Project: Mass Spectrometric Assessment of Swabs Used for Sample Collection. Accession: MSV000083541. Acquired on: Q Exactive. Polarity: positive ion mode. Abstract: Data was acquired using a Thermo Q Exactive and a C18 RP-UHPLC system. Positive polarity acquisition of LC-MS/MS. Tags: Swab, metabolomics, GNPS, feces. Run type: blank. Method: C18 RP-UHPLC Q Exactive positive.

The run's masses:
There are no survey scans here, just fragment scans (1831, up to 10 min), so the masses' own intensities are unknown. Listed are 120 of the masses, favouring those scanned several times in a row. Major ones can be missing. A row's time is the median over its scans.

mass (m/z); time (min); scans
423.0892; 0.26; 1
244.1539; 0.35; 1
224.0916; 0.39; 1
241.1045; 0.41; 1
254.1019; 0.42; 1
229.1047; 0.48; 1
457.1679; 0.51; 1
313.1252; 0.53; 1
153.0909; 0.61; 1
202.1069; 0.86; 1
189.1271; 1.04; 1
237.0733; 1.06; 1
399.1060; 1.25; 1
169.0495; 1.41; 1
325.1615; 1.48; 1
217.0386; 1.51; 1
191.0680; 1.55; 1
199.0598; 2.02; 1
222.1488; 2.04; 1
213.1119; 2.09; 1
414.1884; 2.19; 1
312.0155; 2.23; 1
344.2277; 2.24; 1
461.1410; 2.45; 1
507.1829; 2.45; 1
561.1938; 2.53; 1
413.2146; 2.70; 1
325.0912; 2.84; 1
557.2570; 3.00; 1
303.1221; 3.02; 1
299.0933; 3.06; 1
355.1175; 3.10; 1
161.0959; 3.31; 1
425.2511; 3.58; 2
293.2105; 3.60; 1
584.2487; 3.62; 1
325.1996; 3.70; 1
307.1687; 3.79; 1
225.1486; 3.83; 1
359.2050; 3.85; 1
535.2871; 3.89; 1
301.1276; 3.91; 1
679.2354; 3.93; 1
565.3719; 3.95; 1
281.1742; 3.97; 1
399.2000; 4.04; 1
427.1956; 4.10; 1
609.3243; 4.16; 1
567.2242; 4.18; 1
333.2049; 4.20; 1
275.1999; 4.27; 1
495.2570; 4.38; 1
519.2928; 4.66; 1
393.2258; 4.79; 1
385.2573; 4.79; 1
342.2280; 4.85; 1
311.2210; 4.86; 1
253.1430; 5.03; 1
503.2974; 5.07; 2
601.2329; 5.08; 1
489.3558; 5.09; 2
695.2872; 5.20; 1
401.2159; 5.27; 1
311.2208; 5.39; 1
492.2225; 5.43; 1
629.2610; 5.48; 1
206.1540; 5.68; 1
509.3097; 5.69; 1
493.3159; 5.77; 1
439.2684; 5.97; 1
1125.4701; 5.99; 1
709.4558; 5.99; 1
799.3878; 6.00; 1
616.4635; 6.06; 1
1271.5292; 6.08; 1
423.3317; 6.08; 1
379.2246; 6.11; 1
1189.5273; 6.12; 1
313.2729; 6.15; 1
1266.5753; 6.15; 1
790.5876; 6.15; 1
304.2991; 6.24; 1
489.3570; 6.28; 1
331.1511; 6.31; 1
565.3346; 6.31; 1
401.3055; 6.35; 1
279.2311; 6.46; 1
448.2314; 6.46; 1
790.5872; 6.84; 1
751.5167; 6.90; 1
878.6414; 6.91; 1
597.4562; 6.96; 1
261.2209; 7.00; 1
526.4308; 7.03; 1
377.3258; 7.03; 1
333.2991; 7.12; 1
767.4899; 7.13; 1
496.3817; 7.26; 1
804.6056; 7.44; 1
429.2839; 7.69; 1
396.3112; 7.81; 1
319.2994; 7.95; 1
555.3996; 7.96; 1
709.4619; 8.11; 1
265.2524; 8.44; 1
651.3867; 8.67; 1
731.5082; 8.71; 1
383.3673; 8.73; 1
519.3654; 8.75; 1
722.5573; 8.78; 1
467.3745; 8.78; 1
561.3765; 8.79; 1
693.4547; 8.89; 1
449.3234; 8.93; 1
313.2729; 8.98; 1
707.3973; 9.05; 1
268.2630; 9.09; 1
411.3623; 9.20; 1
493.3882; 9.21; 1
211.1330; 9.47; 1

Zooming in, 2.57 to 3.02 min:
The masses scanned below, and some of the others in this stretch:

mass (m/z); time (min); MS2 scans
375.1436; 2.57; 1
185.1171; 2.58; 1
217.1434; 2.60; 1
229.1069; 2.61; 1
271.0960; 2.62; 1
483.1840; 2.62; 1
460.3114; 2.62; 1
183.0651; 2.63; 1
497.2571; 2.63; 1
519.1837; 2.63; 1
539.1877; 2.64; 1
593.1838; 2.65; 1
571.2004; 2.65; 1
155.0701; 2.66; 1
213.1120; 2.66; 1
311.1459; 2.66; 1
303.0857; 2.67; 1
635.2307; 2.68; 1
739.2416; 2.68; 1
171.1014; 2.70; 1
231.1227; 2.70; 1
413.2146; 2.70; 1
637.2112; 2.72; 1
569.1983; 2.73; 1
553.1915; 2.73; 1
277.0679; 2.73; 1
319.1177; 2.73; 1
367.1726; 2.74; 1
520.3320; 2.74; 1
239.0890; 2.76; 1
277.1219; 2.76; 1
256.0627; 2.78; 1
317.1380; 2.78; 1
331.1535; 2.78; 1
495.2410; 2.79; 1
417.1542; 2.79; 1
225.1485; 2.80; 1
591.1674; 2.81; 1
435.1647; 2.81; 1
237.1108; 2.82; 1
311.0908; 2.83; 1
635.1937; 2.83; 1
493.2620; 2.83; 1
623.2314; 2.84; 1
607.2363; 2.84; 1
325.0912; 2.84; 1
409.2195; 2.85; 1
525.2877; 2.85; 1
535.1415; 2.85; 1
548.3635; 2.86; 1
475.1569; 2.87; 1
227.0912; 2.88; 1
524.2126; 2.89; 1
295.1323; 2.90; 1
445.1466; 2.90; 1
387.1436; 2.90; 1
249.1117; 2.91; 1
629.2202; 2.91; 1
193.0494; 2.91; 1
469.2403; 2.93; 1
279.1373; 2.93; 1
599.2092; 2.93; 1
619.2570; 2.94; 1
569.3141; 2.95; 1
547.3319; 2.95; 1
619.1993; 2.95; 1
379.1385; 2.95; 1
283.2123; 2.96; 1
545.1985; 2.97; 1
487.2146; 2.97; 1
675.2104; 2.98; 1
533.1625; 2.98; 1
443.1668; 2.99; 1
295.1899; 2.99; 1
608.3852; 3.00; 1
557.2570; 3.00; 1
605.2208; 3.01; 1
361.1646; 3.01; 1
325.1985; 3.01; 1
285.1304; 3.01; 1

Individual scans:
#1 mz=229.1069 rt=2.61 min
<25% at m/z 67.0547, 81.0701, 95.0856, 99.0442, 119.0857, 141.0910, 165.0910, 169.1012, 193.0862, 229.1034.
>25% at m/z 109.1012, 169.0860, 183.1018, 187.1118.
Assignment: Likely formula C11H16O5 ([M+H]+, ion C11H17O5+).
Fragment ions:
m/z 67.0547 C5H7+
m/z 81.0701 C6H9+
m/z 95.0856 C7H11+
m/z 99.0442 C5H7O2+
m/z 109.1012 C8H13+
m/z 119.0857 C9H11+
m/z 141.0910 C8H13O2+ loss of C3H4O3
m/z 165.0910 C10H13O2+ loss of CH2O2 + H2O
m/z 169.0860 C9H13O3+ loss of C2H4O2
m/z 183.1018 C10H15O3+ loss of CH2O2
m/z 193.0862 C11H13O3+ loss of 2 H2O

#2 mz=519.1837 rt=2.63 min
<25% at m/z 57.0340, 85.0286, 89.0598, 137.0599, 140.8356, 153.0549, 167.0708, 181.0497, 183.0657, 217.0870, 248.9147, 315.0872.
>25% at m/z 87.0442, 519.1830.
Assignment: Tentative formulas, best first: C24H32NaO11+, score 0.52; C26H31O11+, score 0.24. If right, neutral C24H32O11, [M+Na]+. If C24H32NaO11+: peaks explained: 315.0872 C17H15O6+, 183.0657 C9H11O4+, 181.0497 C9H9O4+, 167.0708 C9H11O3+, 153.0549 C8H9O3+, 137.0599 C8H9O2+, 89.0598 C4H9O2+, 87.0442 C4H7O2+, 85.0286 C4H5O2+, 57.0340 C3H5O+. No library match.

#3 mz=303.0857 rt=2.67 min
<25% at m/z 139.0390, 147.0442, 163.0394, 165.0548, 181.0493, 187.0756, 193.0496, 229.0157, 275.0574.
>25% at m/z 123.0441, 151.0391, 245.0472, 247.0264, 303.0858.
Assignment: Likely formula C16H14O6 ([M+H]+, ion C16H15O6+).

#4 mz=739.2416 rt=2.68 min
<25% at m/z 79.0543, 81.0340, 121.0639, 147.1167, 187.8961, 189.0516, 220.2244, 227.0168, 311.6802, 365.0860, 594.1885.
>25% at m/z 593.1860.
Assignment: Ion formula probably C32H44NaO18+.
Fragment ions:
m/z 79.0543 C6H7+
m/z 81.0340 C5H5O+
m/z 121.0639 C8H9O+
m/z 147.1167 C11H15+
m/z 189.0516 C9H10NaO3+
m/z 227.0168 C7H8NaO7+

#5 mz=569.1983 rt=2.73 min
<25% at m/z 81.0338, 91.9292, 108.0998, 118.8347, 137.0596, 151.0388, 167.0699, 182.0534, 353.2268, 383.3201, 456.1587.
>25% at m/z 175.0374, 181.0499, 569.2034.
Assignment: Likely formula C28H34O11 ([M+Na]+, ion C28H34NaO11+). This scan alone may not settle the call.
Fragment ions:
m/z 81.0338 C5H5O+
m/z 137.0596 C8H9O2+
m/z 151.0388 C8H7O3+
m/z 167.0699 C9H11O3+
m/z 175.0374 C8H8NaO3+
m/z 181.0499 C9H9O4+
m/z 569.2034 C28H34NaO11+ precursor

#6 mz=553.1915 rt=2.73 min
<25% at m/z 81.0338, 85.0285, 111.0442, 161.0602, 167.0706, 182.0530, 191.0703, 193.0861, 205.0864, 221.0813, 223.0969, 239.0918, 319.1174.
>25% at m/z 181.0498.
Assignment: Ion formula C26H33O13+; adduct and structure open.
Fragment ions:
m/z 167.0706 C9H11O3+
m/z 181.0498 C9H9O4+
m/z 193.0861 C11H13O3+
m/z 205.0864 C12H13O3+
m/z 239.0918 C12H15O5+

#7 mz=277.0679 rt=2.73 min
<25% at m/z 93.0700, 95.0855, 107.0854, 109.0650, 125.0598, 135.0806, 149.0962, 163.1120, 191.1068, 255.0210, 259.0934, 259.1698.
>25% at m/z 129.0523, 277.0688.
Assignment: Likely formula C12H14O6 ([M+Na]+, ion C12H14NaO6+). Likely class: Benzene and substituted derivatives.
Fragment ions:
m/z 93.0700 C7H9+
m/z 95.0855 C7H11+
m/z 107.0854 C8H11+
m/z 109.0650 C7H9O+
m/z 125.0598 C7H9O2+
m/z 129.0523 C4H10NaO3+
m/z 135.0806 C9H11O+
m/z 149.0962 C10H13O+
m/z 277.0688 C12H14NaO6+ precursor

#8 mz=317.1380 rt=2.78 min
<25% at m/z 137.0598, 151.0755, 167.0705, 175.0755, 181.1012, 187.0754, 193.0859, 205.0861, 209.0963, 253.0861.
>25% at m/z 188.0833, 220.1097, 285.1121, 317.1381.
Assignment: Ion formula C18H21O5+; adduct and structure open.
Fragment ions:
m/z 137.0598 C8H9O2+
m/z 151.0755 C9H11O2+
m/z 167.0705 C9H11O3+
m/z 175.0755 C11H11O2+
m/z 181.1012 C14H13+
m/z 187.0754 C12H11O2+
m/z 188.0833 C12H12O2+•
m/z 193.0859 C11H13O3+
m/z 205.0861 C12H13O3+
m/z 209.0963 C15H13O+
m/z 220.1097 C13H16O3+•
m/z 253.0861 C16H13O3+
m/z 285.1121 C17H17O4+ loss of CH4O
m/z 317.1381 C18H21O5+ precursor

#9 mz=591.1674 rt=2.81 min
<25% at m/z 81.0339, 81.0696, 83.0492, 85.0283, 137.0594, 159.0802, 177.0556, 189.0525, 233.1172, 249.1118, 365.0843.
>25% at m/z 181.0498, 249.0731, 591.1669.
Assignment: Likely formula C26H32O14 ([M+Na]+, ion C26H32NaO14+).
Fragment ions:
m/z 81.0339 C5H5O+
m/z 81.0696 C6H9+
m/z 83.0492 C5H7O+
m/z 85.0283 C4H5O2+
m/z 137.0594 C8H9O2+
m/z 159.0802 C11H11O+
m/z 177.0556 C10H9O3+
m/z 181.0498 C9H9O4+
m/z 189.0525 C9H10NaO3+
m/z 233.1172 C14H17O3+
m/z 249.0731 C11H14NaO5+
m/z 249.1118 C14H17O4+
m/z 365.0843 C15H18NaO9+
m/z 591.1669 C26H32NaO14+ precursor

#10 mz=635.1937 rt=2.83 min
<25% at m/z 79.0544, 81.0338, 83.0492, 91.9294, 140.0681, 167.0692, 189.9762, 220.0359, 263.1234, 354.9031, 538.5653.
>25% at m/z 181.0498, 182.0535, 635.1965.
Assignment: Low-mass fragments fit 83.0492 C5H7O+, 81.0338 C5H5O+, 79.0544 C6H7+. No formula scored well. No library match.

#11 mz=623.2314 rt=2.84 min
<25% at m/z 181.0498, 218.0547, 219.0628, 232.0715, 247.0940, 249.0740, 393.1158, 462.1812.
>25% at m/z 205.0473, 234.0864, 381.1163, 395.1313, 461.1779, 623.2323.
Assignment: Likely formula C28H40O14 ([M+Na]+, ion C28H40NaO14+).
Fragment ions:
m/z 181.0498 C9H9O4+
m/z 205.0473 C9H10NaO4+
m/z 219.0628 C10H12NaO4+
m/z 234.0864 C11H15NaO4+•
m/z 249.0740 C11H14NaO5+
m/z 381.1163 C16H22NaO9+
m/z 395.1313 C17H24NaO9+
m/z 461.1779 C22H30NaO9+
m/z 623.2323 C28H40NaO14+ precursor
Chance of each structure for C28H40O14 [M+Na]+:
COc1cc(CCCO)cc(OC)c1OC(CO)C(O)c1cc(OC)c(OC2OC(CO)C(O)C(O)C2O)c(OC)c1 (in silico), p=16%
something else, p=84%

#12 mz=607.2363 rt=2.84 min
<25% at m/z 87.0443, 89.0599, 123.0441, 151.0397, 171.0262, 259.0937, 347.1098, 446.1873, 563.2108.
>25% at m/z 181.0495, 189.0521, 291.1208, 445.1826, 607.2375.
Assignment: Likely formula C28H40O13 ([M+Na]+, ion C28H40NaO13+). Likely class: Lignan glycosides.
Fragment ions:
m/z 87.0443 C4H7O2+
m/z 89.0599 C4H9O2+
m/z 123.0441 C7H7O2+
m/z 151.0397 C8H7O3+
m/z 171.0262 C5H8NaO5+
m/z 181.0495 C9H9O4+
m/z 189.0521 C9H10NaO3+
m/z 259.0937 C13H16NaO4+
m/z 291.1208 C14H20NaO5+
m/z 347.1098 C16H20NaO7+
m/z 445.1826 C22H30NaO8+
m/z 607.2375 C28H40NaO13+ precursor
Chance of each structure for C28H40O13 [M+Na]+:
COc1cc(CC(CO)C(CO)Cc2cc(OC)c(OC3OC(CO)C(O)C(O)C3O)c(OC)c2)cc(OC)c1O, p=9%
COCC(Cc1cc(OC)c(O)c(OC)c1)C(COC1OC(CO)C(O)C(O)C1O)Cc1cc(O)c(O)c(OC)c1, p=7%
something else, p=84%

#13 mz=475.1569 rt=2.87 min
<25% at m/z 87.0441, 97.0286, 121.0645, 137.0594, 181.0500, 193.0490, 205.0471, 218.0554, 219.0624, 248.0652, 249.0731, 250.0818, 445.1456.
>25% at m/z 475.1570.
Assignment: Likely formula C22H28O10 ([M+Na]+, ion C22H28NaO10+).
Fragment ions:
m/z 87.0441 C4H7O2+
m/z 97.0286 C5H5O2+
m/z 121.0645 C8H9O+
m/z 137.0594 C8H9O2+
m/z 181.0500 C9H9O4+
m/z 193.0490 C10H9O4+
m/z 205.0471 C9H10NaO4+
m/z 218.0554 C10H11NaO4+•
m/z 219.0624 C10H12NaO4+
m/z 248.0652 C11H13NaO5+•
m/z 249.0731 C11H14NaO5+
m/z 250.0818 C11H15NaO5+•
m/z 445.1456 C21H26NaO9+ loss of CH2O
m/z 475.1570 C22H28NaO10+ precursor
Chance of each structure for C22H28O10 [M+Na]+:
COc1cc(C(O)C(CO)Oc2c(OC)cc(C(=O)CCO)cc2OC)cc(OC)c1O (in silico), p=11%
COc1cc(C(O)C(CO)Oc2c(OC)cc(C3OC3CO)cc2OC)cc(OC)c1O (in silico), p=3%
something else, p=86%

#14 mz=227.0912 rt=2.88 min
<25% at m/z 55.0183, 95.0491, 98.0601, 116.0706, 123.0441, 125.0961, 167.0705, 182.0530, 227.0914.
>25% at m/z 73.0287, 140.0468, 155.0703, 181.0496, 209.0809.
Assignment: Likely COc1cc(C(=O)CCO)cc(OC)c1O (C11H14O5, [M+H]+). Likely class: Organooxygen compounds.
Fragment ions:
m/z 55.0183 C3H3O+
m/z 73.0287 C3H5O2+
m/z 95.0491 C6H7O+
m/z 123.0441 C7H7O2+
m/z 140.0468 C7H8O3+•
m/z 155.0703 C8H11O3+ from *c1cc(OC)c(O)c(OC)c1
m/z 181.0496 C9H9O4+ loss of C2H6O
m/z 209.0809 C11H13O4+ loss of H2O
m/z 227.0914 C11H15O5+ precursor
Chance of each structure for C11H14O5 [M+H]+:
COc1cc(C(=O)CCO)cc(OC)c1O, p=73%
something else, p=27%

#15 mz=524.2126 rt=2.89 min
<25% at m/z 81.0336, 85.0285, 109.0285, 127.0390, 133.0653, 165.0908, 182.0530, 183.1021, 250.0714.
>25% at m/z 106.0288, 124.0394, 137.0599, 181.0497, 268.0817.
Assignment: Ion formula probably C25H34NO11+.
Fragment ions:
m/z 81.0336 C5H5O+
m/z 85.0285 C4H5O2+
m/z 106.0288 C6H4NO+
m/z 109.0285 C6H5O2+
m/z 124.0394 C6H6NO2+
m/z 127.0390 C6H7O3+
m/z 133.0653 C9H9O+
m/z 137.0599 C8H9O2+
m/z 165.0908 C10H13O2+
m/z 181.0497 C9H9O4+
m/z 183.1021 C10H15O3+
m/z 250.0714 C12H12NO5+
m/z 268.0817 C12H14NO6+

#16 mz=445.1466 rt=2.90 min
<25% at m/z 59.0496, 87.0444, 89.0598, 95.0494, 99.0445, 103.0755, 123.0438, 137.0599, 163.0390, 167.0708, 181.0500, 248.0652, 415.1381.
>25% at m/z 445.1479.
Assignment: Mass differences fit CH2O to 415.1381. Low-mass fragments fit 167.0708 C9H11O3+, 103.0755 C5H11O2+, 99.0445 C5H7O2+, 95.0494 C6H7O+, 89.0598 C4H9O2+, 87.0444 C4H7O2+, 59.0496 C3H7O+. Possible markers: 89.0598 (polyethylene glycol unit). No formula scored well. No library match.

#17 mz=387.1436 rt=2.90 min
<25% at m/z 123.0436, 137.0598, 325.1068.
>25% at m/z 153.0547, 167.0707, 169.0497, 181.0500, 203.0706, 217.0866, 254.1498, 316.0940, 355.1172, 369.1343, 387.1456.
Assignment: Ion formula C21H23O7+; adduct and structure open.
Fragment ions:
m/z 123.0436 C7H7O2+
m/z 137.0598 C8H9O2+
m/z 153.0547 C8H9O3+
m/z 167.0707 C9H11O3+
m/z 169.0497 C8H9O4+
m/z 181.0500 C9H9O4+
m/z 203.0706 C12H11O3+
m/z 217.0866 C13H13O3+
m/z 316.0940 C17H16O6+•
m/z 325.1068 C19H17O5+ loss of C2H6O2
m/z 355.1172 C20H19O6+ loss of CH4O
m/z 369.1343 C21H21O6+ loss of H2O
m/z 387.1456 C21H23O7+ precursor

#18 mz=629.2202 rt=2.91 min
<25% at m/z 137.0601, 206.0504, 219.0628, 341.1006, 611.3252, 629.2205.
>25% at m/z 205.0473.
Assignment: Comes out with scan 12, and together they fit one molecule, C28H40O13, as [M+Na]+ there and [M+2Na-H]+ here. From this scan alone: Likely formula C30H38O13 ([M+Na]+, ion C30H38NaO13+).
Fragment ions:
m/z 205.0473 C9H10NaO4+
m/z 219.0628 C10H12NaO4+
m/z 341.1006 C17H18NaO6+
m/z 629.2205 C30H38NaO13+ precursor

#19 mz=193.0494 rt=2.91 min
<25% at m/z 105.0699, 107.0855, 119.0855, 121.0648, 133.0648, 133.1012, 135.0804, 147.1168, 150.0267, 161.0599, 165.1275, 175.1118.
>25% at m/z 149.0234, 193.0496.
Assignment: Ion formula C10H9O4+; adduct and structure open. This scan alone may not settle the call.
Fragment ions:
m/z 105.0699 C8H9+ loss of C2O4
m/z 121.0648 C8H9O+ loss of C2O3
m/z 149.0234 C8H5O3+ loss of C2H4O
m/z 193.0496 C10H9O4+ precursor
Chance of each structure:
4-[(2-hydroxyethoxy)carbonyl]benzoic acid, O=C(O)c1ccc(C(=O)OCCO)cc1 as [M+H-H2O]+, p=12%
3,4-dihydro-2,5-benzodioxocine-1,6-dione, O=C1OCCOC(=O)c2ccccc21 as [M+H]+, p=8%
3,6-dioxabicyclo[6.3.1]dodeca-1(12),8,10-triene-2,7-dione, O=C1OCCOC(=O)c2cccc1c2 as [M+H]+, p=6%
3,6-dioxabicyclo[6.2.2]dodeca-1(10),8,11-triene-2,7-dione, O=C1OCCOC(=O)c2ccc1cc2 as [M+H]+, p=4%
something else, p=70%

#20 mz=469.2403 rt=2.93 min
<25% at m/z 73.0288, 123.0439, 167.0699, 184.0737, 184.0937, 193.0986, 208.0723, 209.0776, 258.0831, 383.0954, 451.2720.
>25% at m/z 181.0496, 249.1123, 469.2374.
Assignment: Low-mass fragments fit 123.0439 C7H7O2+, 73.0288 C3H5O2+. No formula scored well. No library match.

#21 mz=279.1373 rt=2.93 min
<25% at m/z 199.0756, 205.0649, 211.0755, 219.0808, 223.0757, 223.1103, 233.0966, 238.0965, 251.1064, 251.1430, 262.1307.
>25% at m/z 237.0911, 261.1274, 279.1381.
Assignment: Likely formula C19H18O2 ([M+H]+, ion C19H19O2+).
Fragment ions:
m/z 199.0756 C13H11O2+ loss of C6H8
m/z 205.0649 C15H9O+ loss of C4H10O
m/z 211.0755 C14H11O2+ loss of C5H8
m/z 219.0808 C16H11O+ loss of C3H8O
m/z 223.0757 C15H11O2+ loss of C4H8
m/z 233.0966 C17H13O+ loss of C2H6O
m/z 237.0911 C16H13O2+ loss of C3H6
m/z 251.1064 C17H15O2+ loss of C2H4
m/z 251.1430 C18H19O+ loss of CO
m/z 261.1274 C19H17O+ loss of H2O
m/z 279.1381 C19H19O2+ precursor

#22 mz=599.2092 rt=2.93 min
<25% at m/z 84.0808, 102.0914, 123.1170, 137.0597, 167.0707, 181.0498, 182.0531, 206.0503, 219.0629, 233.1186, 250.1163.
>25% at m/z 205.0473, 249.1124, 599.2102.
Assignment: Likely formula C29H36O12 ([M+Na]+, ion C29H36NaO12+).
Fragment ions:
m/z 137.0597 C8H9O2+
m/z 181.0498 C9H9O4+
m/z 205.0473 C9H10NaO4+
m/z 219.0629 C10H12NaO4+
m/z 249.1124 C14H17O4+
m/z 599.2102 C29H36NaO12+ precursor

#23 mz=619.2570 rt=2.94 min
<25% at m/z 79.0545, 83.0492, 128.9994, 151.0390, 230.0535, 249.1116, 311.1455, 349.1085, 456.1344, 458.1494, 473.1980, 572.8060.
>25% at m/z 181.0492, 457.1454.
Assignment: Ion formula C26H44NaO15+; adduct and structure open. This scan alone may not settle the call.

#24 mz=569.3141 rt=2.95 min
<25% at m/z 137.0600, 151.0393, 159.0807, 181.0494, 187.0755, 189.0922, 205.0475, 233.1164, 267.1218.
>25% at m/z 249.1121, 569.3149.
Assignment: Likely dodecaethylene glycol, OCCOCCOCCOCCOCCOCCOCCOCCOCCOCCOCCOCCO (C24H50O13, [M+Na]+). Another ion of the same compound would help confirm this.
Fragment ions:
m/z 151.0393 C8H7O3+
m/z 233.1164 C14H17O3+
m/z 249.1121 C14H17O4+
m/z 569.3149 C24H50NaO13+ precursor

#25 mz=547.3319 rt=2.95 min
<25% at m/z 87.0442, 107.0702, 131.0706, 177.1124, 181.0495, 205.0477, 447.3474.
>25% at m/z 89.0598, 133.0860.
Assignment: Elutes with scan 24, and together they fit one molecule, C24H50O13, as [M+Na]+ there and [M+H]+ here. Likely dodecaethylene glycol, OCCOCCOCCOCCOCCOCCOCCOCCOCCOCCOCCOCCO or a close isomer (C24H50O13, [M+H]+).
Fragment ions:
m/z 87.0442 C4H7O2+
m/z 89.0598 C4H9O2+
m/z 177.1124 C8H17O4+
Chance of each structure for C24H50O13 [M+H]+:
dodecaethylene glycol, OCCOCCOCCOCCOCCOCCOCCOCCOCCOCCOCCOCCO, p=42%
something else, p=58%

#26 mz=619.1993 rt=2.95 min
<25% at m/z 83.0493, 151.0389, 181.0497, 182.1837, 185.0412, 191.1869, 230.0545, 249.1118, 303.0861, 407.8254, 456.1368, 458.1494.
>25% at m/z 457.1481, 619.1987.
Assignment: Likely formula C28H36O14 ([M+Na]+, ion C28H36NaO14+).
Fragment ions:
m/z 83.0493 C5H7O+
m/z 151.0389 C8H7O3+
m/z 181.0497 C9H9O4+
m/z 185.0412 C6H10NaO5+
m/z 249.1118 C14H17O4+
m/z 303.0861 C16H15O6+
m/z 457.1481 C22H26NaO9+
m/z 619.1987 C28H36NaO14+ precursor
Chance of each structure for C28H36O14 [M+Na]+:
COc1cc(C(=O)C2COC(c3cc(OC)c(OC4OC(CO)C(O)C(O)C4O)c(OC)c3)C2CO)cc(OC)c1O, p=16%
COc1cc(C=CCO)cc(OC)c1OC(CO)C(=O)c1cc(OC)c(OC2OC(CO)C(O)C(O)C2O)c(OC)c1 (in silico), p=6%
something else, p=78%

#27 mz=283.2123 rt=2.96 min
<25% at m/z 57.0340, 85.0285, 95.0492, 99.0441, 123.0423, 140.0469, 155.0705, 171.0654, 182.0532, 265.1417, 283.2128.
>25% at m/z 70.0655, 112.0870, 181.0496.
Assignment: Low-mass fragments fit 112.0870 C5H10N3+, 70.0655 C4H8N+. Possible markers: 70.0655 (proline immonium). No formula scored well. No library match.

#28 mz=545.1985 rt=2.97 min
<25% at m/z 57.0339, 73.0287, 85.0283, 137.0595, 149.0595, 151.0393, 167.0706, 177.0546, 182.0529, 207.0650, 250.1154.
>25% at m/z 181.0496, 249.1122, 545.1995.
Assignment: Likely formula C26H34O11 ([M+Na]+, ion C26H34NaO11+).
Fragment ions:
m/z 57.0339 C3H5O+
m/z 73.0287 C3H5O2+
m/z 85.0283 C4H5O2+
m/z 137.0595 C8H9O2+
m/z 149.0595 C9H9O2+
m/z 151.0393 C8H7O3+
m/z 167.0706 C9H11O3+
m/z 177.0546 C10H9O3+
m/z 181.0496 C9H9O4+
m/z 207.0650 C11H11O4+
m/z 249.1122 C14H17O4+
m/z 545.1995 C26H34NaO11+ precursor
Chance of each structure for C26H34O11 [M+Na]+:
Isolariciresinol 9'-O-glucoside, COc1cc(C2c3cc(O)c(OC)cc3CC(CO)C2COC2OC(CO)C(O)C(O)C2O)ccc1O, p=26%
something else, p=74%

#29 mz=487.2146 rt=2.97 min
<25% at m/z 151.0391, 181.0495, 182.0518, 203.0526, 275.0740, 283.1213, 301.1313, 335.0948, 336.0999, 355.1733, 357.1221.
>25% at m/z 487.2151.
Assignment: Likely formula C21H36O11 ([M+Na]+, ion C21H36NaO11+).
Fragment ions:
m/z 151.0391 C8H7O3+
m/z 181.0495 C9H9O4+
m/z 203.0526 C6H12NaO6+
m/z 275.0740 C9H16NaO8+
m/z 335.0948 C11H20NaO10+
m/z 355.1733 C16H28NaO7+
m/z 487.2151 C21H36NaO11+ precursor

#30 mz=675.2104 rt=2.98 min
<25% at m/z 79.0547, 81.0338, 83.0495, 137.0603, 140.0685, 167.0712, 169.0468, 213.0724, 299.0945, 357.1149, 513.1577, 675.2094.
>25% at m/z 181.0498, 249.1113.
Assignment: Likely formula C27H40O18 ([M+Na]+, ion C27H40NaO18+). This scan alone may not settle the call.
Fragment ions:
m/z 79.0547 C6H7+
m/z 81.0338 C5H5O+
m/z 83.0495 C5H7O+
m/z 137.0603 C8H9O2+
m/z 167.0712 C9H11O3+
m/z 169.0468 C6H10NaO4+
m/z 181.0498 C9H9O4+
m/z 249.1113 C14H17O4+
m/z 357.1149 C14H22NaO9+
m/z 513.1577 C21H30NaO13+
m/z 675.2094 C27H40NaO18+ precursor

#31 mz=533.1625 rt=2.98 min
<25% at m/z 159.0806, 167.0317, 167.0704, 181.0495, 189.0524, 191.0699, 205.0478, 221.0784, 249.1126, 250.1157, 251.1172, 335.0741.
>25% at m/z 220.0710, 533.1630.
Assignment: Likely formula C24H30O12 ([M+Na]+, ion C24H30NaO12+).
Fragment ions:
m/z 159.0806 C11H11O+
m/z 167.0704 C9H11O3+
m/z 181.0495 C9H9O4+
m/z 189.0524 C9H10NaO3+
m/z 191.0699 C11H11O3+
m/z 205.0478 C9H10NaO4+
m/z 220.0710 C10H13NaO4+•
m/z 221.0784 C10H14NaO4+
m/z 249.1126 C14H17O4+
m/z 335.0741 C14H16NaO8+
m/z 533.1630 C24H30NaO12+ precursor

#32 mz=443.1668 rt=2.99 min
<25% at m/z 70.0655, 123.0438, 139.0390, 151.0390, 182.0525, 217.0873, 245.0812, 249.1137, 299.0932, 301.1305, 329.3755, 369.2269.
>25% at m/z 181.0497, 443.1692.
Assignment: Ion formula probably C22H28NaO8+.
Fragment ions:
m/z 123.0438 C7H7O2+
m/z 139.0390 C7H7O3+
m/z 151.0390 C8H7O3+
m/z 181.0497 C9H9O4+
m/z 245.0812 C14H13O4+
m/z 443.1692 C22H28NaO8+ precursor

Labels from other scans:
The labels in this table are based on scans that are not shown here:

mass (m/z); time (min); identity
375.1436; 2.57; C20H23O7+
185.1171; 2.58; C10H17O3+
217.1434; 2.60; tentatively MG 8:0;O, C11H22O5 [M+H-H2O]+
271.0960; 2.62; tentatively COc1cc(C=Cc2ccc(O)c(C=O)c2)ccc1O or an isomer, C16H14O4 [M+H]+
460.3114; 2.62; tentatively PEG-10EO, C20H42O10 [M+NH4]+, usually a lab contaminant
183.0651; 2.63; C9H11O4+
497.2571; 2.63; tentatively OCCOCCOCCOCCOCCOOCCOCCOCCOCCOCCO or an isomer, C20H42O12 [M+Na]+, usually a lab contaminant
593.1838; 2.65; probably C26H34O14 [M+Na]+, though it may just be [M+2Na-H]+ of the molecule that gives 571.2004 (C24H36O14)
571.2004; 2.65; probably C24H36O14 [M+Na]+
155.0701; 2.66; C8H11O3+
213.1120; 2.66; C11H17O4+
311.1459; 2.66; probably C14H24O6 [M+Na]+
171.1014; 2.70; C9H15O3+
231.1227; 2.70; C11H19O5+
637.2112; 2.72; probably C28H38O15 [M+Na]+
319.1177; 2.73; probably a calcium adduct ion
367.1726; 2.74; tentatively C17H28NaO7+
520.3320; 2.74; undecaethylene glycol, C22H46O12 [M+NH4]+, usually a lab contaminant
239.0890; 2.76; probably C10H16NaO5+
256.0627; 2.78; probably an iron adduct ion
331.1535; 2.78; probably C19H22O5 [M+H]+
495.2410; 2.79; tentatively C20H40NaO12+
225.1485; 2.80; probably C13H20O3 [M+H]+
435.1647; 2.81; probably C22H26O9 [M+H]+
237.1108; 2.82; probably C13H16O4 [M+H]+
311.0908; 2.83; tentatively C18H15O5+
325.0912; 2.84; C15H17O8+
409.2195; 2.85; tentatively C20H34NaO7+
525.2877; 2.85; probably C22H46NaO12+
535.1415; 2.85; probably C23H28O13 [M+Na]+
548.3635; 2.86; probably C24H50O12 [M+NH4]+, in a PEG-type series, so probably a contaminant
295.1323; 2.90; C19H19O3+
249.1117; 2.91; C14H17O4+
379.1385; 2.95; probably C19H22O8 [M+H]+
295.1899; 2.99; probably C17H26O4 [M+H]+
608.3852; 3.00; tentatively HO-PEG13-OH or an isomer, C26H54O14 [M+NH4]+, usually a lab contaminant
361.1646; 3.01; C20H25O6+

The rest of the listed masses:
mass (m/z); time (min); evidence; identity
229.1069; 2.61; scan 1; probably C11H16O5 [M+H]+
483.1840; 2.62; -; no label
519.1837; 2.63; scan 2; no label
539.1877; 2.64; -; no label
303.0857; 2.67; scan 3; probably C16H14O6 [M+H]+
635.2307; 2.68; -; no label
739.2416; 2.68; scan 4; tentatively C32H44NaO18+
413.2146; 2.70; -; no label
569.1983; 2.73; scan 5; probably C28H34O11 [M+Na]+
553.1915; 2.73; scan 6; C26H33O13+
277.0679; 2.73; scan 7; probably C12H14O6 [M+Na]+
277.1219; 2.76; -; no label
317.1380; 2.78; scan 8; C18H21O5+
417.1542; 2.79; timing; probably [M+H-H2O]+ of the molecule that gives 435.1647 (C22H26O9)
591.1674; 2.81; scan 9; probably C26H32O14 [M+Na]+
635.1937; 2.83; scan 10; no label
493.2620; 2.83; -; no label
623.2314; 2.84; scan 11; probably C28H40O14 [M+Na]+
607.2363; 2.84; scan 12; probably C28H40O13 [M+Na]+
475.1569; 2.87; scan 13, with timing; probably [2M+Na]+ of the molecule that gives 227.0912 (likely COc1cc(C(=O)CCO)cc(OC)c1O)
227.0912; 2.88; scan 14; likely COc1cc(C(=O)CCO)cc(OC)c1O, C11H14O5 [M+H]+
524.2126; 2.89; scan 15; tentatively C25H34NO11+
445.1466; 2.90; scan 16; no label
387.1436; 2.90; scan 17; C21H23O7+
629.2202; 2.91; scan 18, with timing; probably C30H38O13 [M+Na]+, though it may just be [M+2Na-H]+ of the molecule that gives 607.2363 (C28H40O13)
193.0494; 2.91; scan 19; probably C10H9O4+
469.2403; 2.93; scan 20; no label
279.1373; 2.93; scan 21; probably C19H18O2 [M+H]+
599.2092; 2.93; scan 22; probably C29H36O12 [M+Na]+
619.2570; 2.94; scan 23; probably C26H44NaO15+
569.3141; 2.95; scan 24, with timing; probably [M+Na]+ of the molecule that gives 547.3319 (likely dodecaethylene glycol or an isomer), usually a lab contaminant
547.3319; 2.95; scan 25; likely dodecaethylene glycol or an isomer, C24H50O13 [M+H]+, usually a lab contaminant
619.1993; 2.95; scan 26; probably C28H36O14 [M+Na]+
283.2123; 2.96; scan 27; no label
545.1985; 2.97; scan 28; probably C26H34O11 [M+Na]+
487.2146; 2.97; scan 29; probably C21H36O11 [M+Na]+
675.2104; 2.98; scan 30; probably C27H40O18 [M+Na]+
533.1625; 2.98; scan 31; probably C24H30O12 [M+Na]+
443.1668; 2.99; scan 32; tentatively C22H28NaO8+
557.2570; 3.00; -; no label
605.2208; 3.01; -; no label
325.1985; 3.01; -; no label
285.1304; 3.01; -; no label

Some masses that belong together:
- At 2.81 min, 2 masses probably come from one molecule, C22H26O9: 435.1647 [M+H]+ and 417.1542 [M+H-H2O]+.
- At 2.88 min, 2 masses probably come from one molecule, likely COc1cc(C(=O)CCO)cc(OC)c1O (C11H14O5): 227.0912 [M+H]+ and 475.1569 [2M+Na]+.
- At 2.95 min, 2 masses probably come from one molecule, likely dodecaethylene glycol or an isomer (C24H50O13), usually a lab contaminant: 547.3319 [M+H]+ and 569.3141 [M+Na]+.